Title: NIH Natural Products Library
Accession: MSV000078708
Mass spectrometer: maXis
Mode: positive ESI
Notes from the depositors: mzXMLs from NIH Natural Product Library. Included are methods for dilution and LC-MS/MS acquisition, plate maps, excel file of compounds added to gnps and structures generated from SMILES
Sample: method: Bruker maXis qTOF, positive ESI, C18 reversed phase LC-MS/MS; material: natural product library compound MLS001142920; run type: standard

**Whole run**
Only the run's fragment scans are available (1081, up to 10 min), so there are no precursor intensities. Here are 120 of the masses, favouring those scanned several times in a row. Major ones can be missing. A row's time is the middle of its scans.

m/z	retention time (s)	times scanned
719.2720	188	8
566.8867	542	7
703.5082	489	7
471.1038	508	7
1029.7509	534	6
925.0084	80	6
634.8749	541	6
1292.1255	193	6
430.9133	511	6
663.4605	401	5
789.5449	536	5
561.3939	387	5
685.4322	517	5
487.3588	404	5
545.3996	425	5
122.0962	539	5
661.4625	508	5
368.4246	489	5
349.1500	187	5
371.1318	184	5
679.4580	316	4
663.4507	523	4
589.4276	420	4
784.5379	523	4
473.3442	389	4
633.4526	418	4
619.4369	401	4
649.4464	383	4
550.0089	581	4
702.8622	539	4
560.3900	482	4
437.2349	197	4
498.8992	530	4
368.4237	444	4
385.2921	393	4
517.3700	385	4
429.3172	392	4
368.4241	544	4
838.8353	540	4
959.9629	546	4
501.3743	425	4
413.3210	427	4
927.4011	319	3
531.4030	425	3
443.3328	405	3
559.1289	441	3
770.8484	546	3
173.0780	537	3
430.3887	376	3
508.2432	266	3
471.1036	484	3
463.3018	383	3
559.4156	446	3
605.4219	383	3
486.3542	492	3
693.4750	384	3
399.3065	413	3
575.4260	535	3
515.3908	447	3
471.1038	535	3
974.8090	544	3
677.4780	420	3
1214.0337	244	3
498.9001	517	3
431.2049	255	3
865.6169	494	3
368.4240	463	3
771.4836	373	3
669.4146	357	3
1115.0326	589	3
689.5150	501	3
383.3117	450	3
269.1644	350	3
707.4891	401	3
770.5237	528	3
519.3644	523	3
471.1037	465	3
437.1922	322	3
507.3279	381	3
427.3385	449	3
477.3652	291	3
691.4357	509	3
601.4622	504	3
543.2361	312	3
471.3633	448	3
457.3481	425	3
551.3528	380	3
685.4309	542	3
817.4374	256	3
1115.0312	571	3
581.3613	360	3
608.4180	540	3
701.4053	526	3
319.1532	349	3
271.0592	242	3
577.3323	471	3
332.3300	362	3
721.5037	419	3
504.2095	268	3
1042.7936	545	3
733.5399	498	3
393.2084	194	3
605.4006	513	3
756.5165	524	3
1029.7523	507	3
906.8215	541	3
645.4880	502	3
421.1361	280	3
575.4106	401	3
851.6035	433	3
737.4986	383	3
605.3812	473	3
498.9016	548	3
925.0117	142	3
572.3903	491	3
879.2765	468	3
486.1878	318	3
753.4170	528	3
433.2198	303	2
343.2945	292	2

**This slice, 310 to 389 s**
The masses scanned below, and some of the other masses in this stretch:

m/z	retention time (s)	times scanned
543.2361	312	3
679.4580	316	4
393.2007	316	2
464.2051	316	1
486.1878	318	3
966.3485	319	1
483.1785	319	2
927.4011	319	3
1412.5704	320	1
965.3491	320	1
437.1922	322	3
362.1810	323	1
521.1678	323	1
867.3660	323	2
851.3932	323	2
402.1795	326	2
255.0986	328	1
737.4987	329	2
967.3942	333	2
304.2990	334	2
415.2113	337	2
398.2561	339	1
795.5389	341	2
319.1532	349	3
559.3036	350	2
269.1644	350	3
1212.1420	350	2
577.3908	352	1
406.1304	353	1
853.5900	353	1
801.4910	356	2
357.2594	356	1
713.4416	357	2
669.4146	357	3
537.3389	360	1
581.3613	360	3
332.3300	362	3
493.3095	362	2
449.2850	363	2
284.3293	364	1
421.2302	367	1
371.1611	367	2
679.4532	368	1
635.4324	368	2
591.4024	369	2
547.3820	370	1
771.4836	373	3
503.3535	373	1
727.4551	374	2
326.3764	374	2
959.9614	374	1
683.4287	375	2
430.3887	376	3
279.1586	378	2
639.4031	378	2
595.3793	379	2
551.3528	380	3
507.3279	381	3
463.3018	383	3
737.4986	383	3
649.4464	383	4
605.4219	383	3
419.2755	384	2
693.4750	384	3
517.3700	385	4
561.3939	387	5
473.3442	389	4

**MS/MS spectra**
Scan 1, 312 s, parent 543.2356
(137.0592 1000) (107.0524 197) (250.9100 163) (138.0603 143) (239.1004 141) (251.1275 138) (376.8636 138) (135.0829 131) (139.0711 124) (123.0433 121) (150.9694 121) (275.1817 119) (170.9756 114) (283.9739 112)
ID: Ion formula probably C33H35O7+. Much of the strong signal is not assigned to this ion.

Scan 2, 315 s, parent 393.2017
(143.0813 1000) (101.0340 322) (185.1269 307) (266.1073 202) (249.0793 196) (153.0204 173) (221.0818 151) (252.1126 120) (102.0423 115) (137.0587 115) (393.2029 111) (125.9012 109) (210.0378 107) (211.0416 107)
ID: Unassigned.

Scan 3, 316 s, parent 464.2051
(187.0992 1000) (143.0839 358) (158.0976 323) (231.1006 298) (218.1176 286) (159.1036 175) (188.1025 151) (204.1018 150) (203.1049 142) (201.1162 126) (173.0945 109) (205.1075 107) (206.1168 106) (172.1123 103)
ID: C27H29NO6, [M+H]+, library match (level 2). SMILES CCCc1cc(=O)oc2c(C)c(OCC(=O)N3CCC(C(=O)O)(c4ccccc4)CC3)ccc12 The spectrum does not separate it from CCCCc1cc(=O)oc2cc(OCC(=O)N3CCC(C(=O)O)(c4ccccc4)CC3)ccc12.
Annotated peaks:
- m/z 231.1006 C14H15O3+
- m/z 218.1176 C13H16NO2+
- m/z 206.1168 C12H16NO2+
- m/z 205.1075 C9H17O5+
- m/z 204.1018 C12H14NO2+
- m/z 203.1049 C13H15O2+
- m/z 173.0945 C12H13O+
- m/z 172.1123 C12H14N+
- m/z 159.1036 C8H15O3+
- m/z 158.0976 C11H12N+

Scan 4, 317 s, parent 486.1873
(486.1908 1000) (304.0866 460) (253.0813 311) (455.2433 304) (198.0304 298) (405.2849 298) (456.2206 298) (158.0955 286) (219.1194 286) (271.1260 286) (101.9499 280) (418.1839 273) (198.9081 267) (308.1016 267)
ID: Elutes with scan 3, and the two masses fit one molecule, C27H29NO6, as [M+H]+ there and [M+Na]+ here. The ion is then C27H29NNaO6+.
Annotated peaks:
- m/z 486.1908 precursor
- m/z 253.0813 C14H14NaO3+
- m/z 219.1194 C17H15+

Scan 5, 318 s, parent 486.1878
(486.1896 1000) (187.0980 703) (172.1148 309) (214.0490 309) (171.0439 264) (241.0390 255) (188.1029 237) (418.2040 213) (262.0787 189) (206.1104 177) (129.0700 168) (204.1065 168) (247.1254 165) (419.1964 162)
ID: Appears at about the same time as scan 3, and the two masses fit one molecule, C27H29NO6, as [M+H]+ there and [M+Na]+ here. So this ion is probably C27H29NNaO6+.
Annotated peaks:
- m/z 486.1896 precursor
- m/z 187.0980 C9H15O4+
- m/z 129.0700 C10H9+

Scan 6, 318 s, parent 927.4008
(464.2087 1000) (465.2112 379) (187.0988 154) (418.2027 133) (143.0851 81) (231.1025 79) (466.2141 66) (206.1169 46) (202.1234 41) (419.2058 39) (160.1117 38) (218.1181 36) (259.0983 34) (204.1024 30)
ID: Elutes with scan 3, and the two masses fit one molecule, C27H29NO6, as [M+H]+ there and [2M+H]+ here. That would make the ion C54H59N2O12+.
Annotated peaks:
- m/z 418.2027 C26H28NO4+
- m/z 231.1025 C14H15O3+
- m/z 206.1169 C12H16NO2+
- m/z 202.1234 C13H16NO+
- m/z 187.0988 C9H15O4+
- m/z 143.0851 C11H11+

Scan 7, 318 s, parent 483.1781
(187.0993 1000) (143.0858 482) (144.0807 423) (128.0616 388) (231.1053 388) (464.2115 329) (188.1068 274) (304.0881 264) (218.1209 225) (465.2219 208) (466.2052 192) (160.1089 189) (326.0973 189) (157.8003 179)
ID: Ion formula probably C28H28NaO6+. Another ion of the same compound would help confirm this. Much of the strong signal is not assigned to this ion.

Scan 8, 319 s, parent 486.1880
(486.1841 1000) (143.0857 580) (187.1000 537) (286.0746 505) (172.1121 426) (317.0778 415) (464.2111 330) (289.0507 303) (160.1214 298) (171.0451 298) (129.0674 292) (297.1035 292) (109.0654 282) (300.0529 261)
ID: Elutes with scan 3, and together they fit one molecule, C27H29NO6, as [M+H]+ there and [M+Na]+ here. The ion is then C27H29NNaO6+.
Annotated peaks:
- m/z 317.0778 C18H14NaO4+
- m/z 300.0529 C15H10NO6+
- m/z 286.0746 C15H12NO5+
- m/z 171.0451 C11H7O2+
- m/z 143.0857 C11H11+
- m/z 109.0654 C7H9O+

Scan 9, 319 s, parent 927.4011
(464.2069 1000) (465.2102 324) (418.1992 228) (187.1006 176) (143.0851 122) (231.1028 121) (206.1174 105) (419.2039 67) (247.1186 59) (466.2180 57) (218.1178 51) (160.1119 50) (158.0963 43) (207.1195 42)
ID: Elutes with scan 3, and together they fit one molecule, C27H29NO6, as [M+H]+ there and [2M+H]+ here. The ion is then C54H59N2O12+.
Annotated peaks:
- m/z 466.2180 C34H28NO+
- m/z 247.1186 C11H19O6+
- m/z 231.1028 C14H15O3+
- m/z 218.1178 C13H16NO2+
- m/z 206.1174 C12H16NO2+
- m/z 160.1119 C11H14N+
- m/z 158.0963 C11H12N+
- m/z 143.0851 C11H11+

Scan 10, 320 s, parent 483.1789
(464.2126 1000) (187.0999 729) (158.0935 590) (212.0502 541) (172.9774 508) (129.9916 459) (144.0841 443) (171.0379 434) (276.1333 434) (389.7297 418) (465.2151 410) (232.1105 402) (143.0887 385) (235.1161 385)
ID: Ion formula probably C28H28NaO6+. Another ion of the same compound would help confirm this. Much of the strong signal is not assigned to this ion.

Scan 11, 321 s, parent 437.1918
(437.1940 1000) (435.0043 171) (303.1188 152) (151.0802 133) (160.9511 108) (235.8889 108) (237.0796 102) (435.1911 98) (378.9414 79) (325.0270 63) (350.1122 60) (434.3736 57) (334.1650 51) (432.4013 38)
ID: Ion formula probably C24H30NaO6+. This scan alone may not settle the call.

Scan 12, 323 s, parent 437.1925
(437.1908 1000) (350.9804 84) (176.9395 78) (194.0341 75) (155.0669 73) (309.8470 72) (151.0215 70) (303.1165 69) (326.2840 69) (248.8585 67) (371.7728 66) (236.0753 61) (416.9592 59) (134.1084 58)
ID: Ion formula probably C24H30NaO6+. This scan alone may not settle the call.

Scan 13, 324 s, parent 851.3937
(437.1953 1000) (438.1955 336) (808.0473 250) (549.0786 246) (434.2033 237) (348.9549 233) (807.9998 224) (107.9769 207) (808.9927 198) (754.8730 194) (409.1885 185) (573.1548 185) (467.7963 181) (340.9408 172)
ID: Ion formula probably C48H60NaO12+. This scan alone may not settle the call. Much of the strong signal is not assigned to this ion.

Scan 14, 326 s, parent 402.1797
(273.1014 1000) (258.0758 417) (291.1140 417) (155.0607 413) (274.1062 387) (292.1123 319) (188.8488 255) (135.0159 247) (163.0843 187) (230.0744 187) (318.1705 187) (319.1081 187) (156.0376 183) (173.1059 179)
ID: [M+H]+ of C24H23N3O3; probably COc1ccccc1-c1nc(C(=O)NCC2CCCO2)cc2c1[nH]c1ccccc12 or a near isomer.
Possible structures for C24H23N3O3 [M+H]+ (probability):
- COc1ccccc1-c1nc(C(=O)NCC2CCCO2)cc2c1[nH]c1ccccc12, p=21%
- COc1ccccc1-c1[nH]c(C(=O)NCC2CCCO2)cc2c3ccccc3nc1-2, p=13%
- COc1ccc(-c2[nH]c(C(=O)NCC3CCCO3)cc3c4ccccc4nc2-3)cc1, p=10%
- COc1cccc(-c2[nH]c(C(=O)NCC3CCCO3)cc3c4ccccc4nc2-3)c1, p=7%
- other, p=49%
Annotated peaks:
- m/z 319.1081 C19H15N2O3+
- m/z 291.1140 C18H15N2O2+
- m/z 273.1014 C18H13N2O+
- m/z 230.0744 C15H8N3+
- m/z 155.0607 C10H7N2+

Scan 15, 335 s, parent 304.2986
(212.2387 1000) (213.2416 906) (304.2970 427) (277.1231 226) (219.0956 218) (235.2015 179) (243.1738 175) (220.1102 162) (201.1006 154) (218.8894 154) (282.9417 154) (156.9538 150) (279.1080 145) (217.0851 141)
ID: [M]+ of C21H38N; a weak lead is Benzododecinium, CCCCCCCCCCCC[N+](C)(C)Cc1ccccc1 or something close to it. Much of the strong signal is not assigned to this ion.

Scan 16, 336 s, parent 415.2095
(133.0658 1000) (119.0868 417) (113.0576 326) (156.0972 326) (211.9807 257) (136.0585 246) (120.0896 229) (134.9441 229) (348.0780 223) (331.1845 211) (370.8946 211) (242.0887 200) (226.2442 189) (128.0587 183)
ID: Ion formula probably C24H31O6+. This scan alone may not settle the call. Much of the strong signal is not assigned to this ion.

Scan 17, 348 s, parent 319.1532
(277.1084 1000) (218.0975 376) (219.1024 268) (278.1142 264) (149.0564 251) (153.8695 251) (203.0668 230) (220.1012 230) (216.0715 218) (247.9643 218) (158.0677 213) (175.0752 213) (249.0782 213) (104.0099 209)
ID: Ion formula probably C18H23O5+. Much of the strong signal is not assigned to this ion.

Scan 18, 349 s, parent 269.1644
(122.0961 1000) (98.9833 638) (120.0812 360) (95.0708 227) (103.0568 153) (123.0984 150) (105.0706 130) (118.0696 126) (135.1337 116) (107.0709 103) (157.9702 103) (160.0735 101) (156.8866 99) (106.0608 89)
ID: Likely formula C17H20N2O ([M+H]+, ion C17H21N2O+). Much of the strong signal is not assigned to this ion.

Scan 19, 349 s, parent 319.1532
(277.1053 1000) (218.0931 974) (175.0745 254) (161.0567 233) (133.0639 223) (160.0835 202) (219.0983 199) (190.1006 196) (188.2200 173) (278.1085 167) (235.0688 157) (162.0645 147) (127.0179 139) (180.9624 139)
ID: Likely formula C18H22O5 ([M+H]+, ion C18H23O5+).
Possible structures for C18H22O5 [M+H]+ (probability):
- CCc1c(C)c2ccc(OCC(=O)OC(C)C)c(C)c2oc1=O, p=20%
- CCCc1cc(=O)oc2c(C)c(OCC(=O)OC(C)C)ccc12, p=8%
- propyl 2-(8-methyl-2-oxo-4-propylchromen-7-yl)oxyacetate, CCCOC(=O)COc1ccc2c(CCC)cc(=O)oc2c1C, p=4%
- other, p=68%
Annotated peaks:
- m/z 277.1053 C15H17O5+
- m/z 175.0745 C11H11O2+
- m/z 133.0639 C9H9O+

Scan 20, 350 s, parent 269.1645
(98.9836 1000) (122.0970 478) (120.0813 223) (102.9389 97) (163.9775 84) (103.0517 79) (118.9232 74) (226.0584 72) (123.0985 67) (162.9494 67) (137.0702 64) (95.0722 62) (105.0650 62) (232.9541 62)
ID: Ion formula probably C17H21N2O+. This scan alone may not settle the call. Much of the strong signal is not assigned to this ion.

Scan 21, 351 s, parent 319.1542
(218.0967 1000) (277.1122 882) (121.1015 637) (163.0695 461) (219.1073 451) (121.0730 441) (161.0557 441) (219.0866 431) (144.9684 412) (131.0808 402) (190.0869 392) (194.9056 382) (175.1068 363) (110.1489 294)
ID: Ion formula probably C18H23O5+. This scan alone may not settle the call. Much of the strong signal is not assigned to this ion.

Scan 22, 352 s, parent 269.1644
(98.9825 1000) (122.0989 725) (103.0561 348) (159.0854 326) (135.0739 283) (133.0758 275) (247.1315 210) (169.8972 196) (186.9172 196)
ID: Ion formula probably C17H21N2O+. This scan alone may not settle the call. Much of the strong signal is not assigned to this ion.

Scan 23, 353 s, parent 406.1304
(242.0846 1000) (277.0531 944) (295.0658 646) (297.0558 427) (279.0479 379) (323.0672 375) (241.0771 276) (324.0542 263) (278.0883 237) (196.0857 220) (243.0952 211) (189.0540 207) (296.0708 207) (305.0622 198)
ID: Likely O=C(NCC1CCCO1)c1cc2c([nH]c3ccccc32)c(-c2cccc(Cl)c2)n1 (C23H20ClN3O2, [M+H]+). Class: Harmala alkaloids.
Possible structures for C23H20ClN3O2 [M+H]+ (probability):
- O=C(NCC1CCCO1)c1cc2c([nH]c3ccccc32)c(-c2cccc(Cl)c2)n1, p=75%
- O=C(NCC1CCCO1)c1cc2c([nH]c3ccccc32)c(-c2ccccc2Cl)n1, p=10%
- other, p=15%
Annotated peaks:
- m/z 324.0542 C17H11ClN3O2+
- m/z 295.0658 C17H12ClN2O+
- m/z 277.0531 C17H10ClN2+ (piece *c1cc2c([nH]c3ccccc32)c(-c2cccc(Cl)c2)n1)

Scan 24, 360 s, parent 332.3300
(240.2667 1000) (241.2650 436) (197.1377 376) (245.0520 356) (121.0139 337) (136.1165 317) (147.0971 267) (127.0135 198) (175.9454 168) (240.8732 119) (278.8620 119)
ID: [M]+ of C23H42N; a weak lead is Benzyl-dimethyl-tetradecylammonium, CCCCCCCCCCCCCC[N+](C)(C)Cc1ccccc1 or something close to it. Much of the strong signal is not assigned to this ion.

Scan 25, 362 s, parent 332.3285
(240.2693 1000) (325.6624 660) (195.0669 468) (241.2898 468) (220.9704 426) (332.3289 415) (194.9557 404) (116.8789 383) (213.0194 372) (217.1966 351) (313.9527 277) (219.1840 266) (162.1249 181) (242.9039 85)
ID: [M]+ of C23H42N; a weak lead is Benzyl-dimethyl-tetradecylammonium, CCCCCCCCCCCCCC[N+](C)(C)Cc1ccccc1 or something close to it. Much of the strong signal is not assigned to this ion.

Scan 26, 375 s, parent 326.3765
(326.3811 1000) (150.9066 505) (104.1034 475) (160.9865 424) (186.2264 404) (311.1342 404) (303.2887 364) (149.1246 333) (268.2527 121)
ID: Ion formula probably C22H48N+. This scan alone may not settle the call. Much of the strong signal is not assigned to this ion.

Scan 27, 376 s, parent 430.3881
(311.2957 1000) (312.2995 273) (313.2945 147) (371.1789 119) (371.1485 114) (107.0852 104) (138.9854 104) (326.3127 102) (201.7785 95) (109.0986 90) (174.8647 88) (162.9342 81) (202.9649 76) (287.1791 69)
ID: Ion formula probably C25H52NO4+.
Annotated peaks:
- m/z 311.2957 C20H39O2+
- m/z 107.0852 C8H11+

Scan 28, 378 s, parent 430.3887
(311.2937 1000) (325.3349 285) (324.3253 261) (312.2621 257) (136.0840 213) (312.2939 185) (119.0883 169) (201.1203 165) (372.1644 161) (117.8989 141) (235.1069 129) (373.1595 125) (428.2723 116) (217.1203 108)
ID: Ion formula probably C25H52NO4+.
Annotated peaks:
- m/z 324.3253 C21H42NO+
- m/z 312.2939 C19H38NO2+
- m/z 311.2937 C20H39O2+

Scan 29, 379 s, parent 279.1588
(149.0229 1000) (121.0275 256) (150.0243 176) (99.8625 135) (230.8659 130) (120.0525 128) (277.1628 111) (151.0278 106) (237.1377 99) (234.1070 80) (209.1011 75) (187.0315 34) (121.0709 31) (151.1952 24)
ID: Likely formula C16H22O4 ([M+H]+, ion C16H23O4+).
Annotated peaks:
- m/z 149.0229 C8H5O3+
- m/z 121.0275 C7H5O2+

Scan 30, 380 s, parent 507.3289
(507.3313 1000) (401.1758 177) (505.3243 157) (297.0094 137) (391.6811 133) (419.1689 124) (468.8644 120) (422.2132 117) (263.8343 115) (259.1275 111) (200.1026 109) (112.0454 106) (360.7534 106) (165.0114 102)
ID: Ion formula probably C29H47O7+. This scan alone may not settle the call. Much of the strong signal is not assigned to this ion.

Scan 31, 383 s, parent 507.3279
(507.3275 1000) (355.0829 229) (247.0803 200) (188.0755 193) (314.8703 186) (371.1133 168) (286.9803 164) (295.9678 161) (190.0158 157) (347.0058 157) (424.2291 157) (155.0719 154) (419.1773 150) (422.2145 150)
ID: Ion formula probably C29H47O7+. This scan alone may not settle the call. Much of the strong signal is not assigned to this ion.

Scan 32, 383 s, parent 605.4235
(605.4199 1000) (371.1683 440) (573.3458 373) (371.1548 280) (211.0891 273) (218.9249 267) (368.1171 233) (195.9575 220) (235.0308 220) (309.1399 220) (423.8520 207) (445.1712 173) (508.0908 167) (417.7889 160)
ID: Ion formula probably C30H62NaO10+. Another ion of the same compound would help confirm this. Much of the strong signal is not assigned to this ion.

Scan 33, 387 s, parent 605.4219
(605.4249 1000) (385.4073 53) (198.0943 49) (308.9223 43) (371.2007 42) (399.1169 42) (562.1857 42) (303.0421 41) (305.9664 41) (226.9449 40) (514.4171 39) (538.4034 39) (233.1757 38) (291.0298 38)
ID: Ion formula probably C30H62NaO10+. Another ion of the same compound would help confirm this.

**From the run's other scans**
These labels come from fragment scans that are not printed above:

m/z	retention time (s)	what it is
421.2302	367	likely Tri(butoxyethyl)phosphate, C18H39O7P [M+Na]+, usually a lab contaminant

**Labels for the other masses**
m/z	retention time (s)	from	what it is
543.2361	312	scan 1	tentatively C33H35O7+ (the spectrum may be mixed)
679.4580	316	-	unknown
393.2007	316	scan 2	unknown
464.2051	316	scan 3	putatively CCCc1cc(=O)oc2c(C)c(OCC(=O)N3CCC(C(=O)O)(c4ccccc4)CC3)ccc12 or an isomer, C27H29NO6 [M+H]+
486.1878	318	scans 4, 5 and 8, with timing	probably [M+Na]+ of the molecule that gives 464.2051 (C27H29NO6)
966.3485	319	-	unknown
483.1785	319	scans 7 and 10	tentatively C28H28NaO6+ (the spectrum may be mixed)
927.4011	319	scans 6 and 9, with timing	probably [2M+H]+ of the molecule that gives 464.2051 (C27H29NO6)
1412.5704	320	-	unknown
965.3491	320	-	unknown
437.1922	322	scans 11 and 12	tentatively C24H30NaO6+
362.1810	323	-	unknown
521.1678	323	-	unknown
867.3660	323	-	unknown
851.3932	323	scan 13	tentatively C48H60NaO12+ (the spectrum may be mixed)
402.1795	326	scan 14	likely COc1ccccc1-c1nc(C(=O)NCC2CCCO2)cc2c1[nH]c1ccccc12 or an isomer, C24H23N3O3 [M+H]+
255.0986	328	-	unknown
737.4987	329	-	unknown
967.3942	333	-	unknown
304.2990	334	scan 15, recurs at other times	tentatively Benzododecinium or an isomer, C21H38N [M]+ (the spectrum may be mixed), usually a lab contaminant (perhaps background, or a peak's tail)
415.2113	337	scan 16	tentatively C24H31O6+ (the spectrum may be mixed)
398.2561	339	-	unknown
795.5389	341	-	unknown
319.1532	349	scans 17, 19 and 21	probably C18H22O5 [M+H]+
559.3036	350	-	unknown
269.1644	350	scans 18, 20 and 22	probably C17H20N2O [M+H]+ (the spectrum may be mixed)
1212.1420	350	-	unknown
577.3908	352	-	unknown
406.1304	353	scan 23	likely O=C(NCC1CCCO1)c1cc2c([nH]c3ccccc32)c(-c2cccc(Cl)c2)n1, C23H20ClN3O2 [M+H]+
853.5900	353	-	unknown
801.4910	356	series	probably an ethoxylated polymer, in a series with steps of C2H4O
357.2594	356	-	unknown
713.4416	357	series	probably an ethoxylated polymer, in a series with steps of C2H4O
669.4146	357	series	probably an ethoxylated polymer, in a series with steps of C2H4O
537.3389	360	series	probably an ethoxylated polymer, in a series with steps of C2H4O
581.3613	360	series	probably an ethoxylated polymer, in a series with steps of C2H4O
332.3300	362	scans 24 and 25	tentatively Benzyl-dimethyl-tetradecylammonium or an isomer, C23H42N [M]+ (the spectrum may be mixed), usually a lab contaminant
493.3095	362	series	probably an ethoxylated polymer, in a series with steps of C2H4O
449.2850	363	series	probably an ethoxylated polymer, in a series with steps of C2H4O
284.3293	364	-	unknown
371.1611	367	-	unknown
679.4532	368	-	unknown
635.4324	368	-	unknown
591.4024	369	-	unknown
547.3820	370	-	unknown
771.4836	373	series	probably an ethoxylated polymer, in a series with steps of C2H4O
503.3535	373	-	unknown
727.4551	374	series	probably an ethoxylated polymer, in a series with steps of C2H4O
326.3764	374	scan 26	tentatively C22H48N+ (the spectrum may be mixed)
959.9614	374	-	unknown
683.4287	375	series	probably an ethoxylated polymer, in a series with steps of C2H4O
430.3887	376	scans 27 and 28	tentatively C25H52NO4+
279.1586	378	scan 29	probably C16H22O4 [M+H]+
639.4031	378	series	probably an ethoxylated polymer, in a series with steps of C2H4O
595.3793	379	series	probably an ethoxylated polymer, in a series with steps of C2H4O
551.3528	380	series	probably an ethoxylated polymer, in a series with steps of C2H4O
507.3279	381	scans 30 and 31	tentatively C29H47O7+ (the spectrum may be mixed), in a PEG-type series, so probably a contaminant
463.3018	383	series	probably an ethoxylated polymer, in a series with steps of C2H4O
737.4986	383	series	probably an ethoxylated polymer, in a series with steps of C2H4O
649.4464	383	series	probably an ethoxylated polymer, in a series with steps of C2H4O
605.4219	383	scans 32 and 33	tentatively C30H62NaO10+ (the spectrum may be mixed), in a PEG-type series, so probably a contaminant
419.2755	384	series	probably an ethoxylated polymer, in a series with steps of C2H4O
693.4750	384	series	probably an ethoxylated polymer, in a series with steps of C2H4O
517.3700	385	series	probably an ethoxylated polymer, in a series with steps of C2H4O
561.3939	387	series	probably an ethoxylated polymer, in a series with steps of C2H4O
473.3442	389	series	probably an ethoxylated polymer, in a series with steps of C2H4O

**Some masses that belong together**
- At 316 s, 3 masses probably come from one molecule, putatively CCCc1cc(=O)oc2c(C)c(OCC(=O)N3CCC(C(=O)O)(c4ccccc4)CC3)ccc12 or an isomer (C27H29NO6): 464.2051 [M+H]+, 486.1878 [M+Na]+ and 927.4011 [2M+H]+.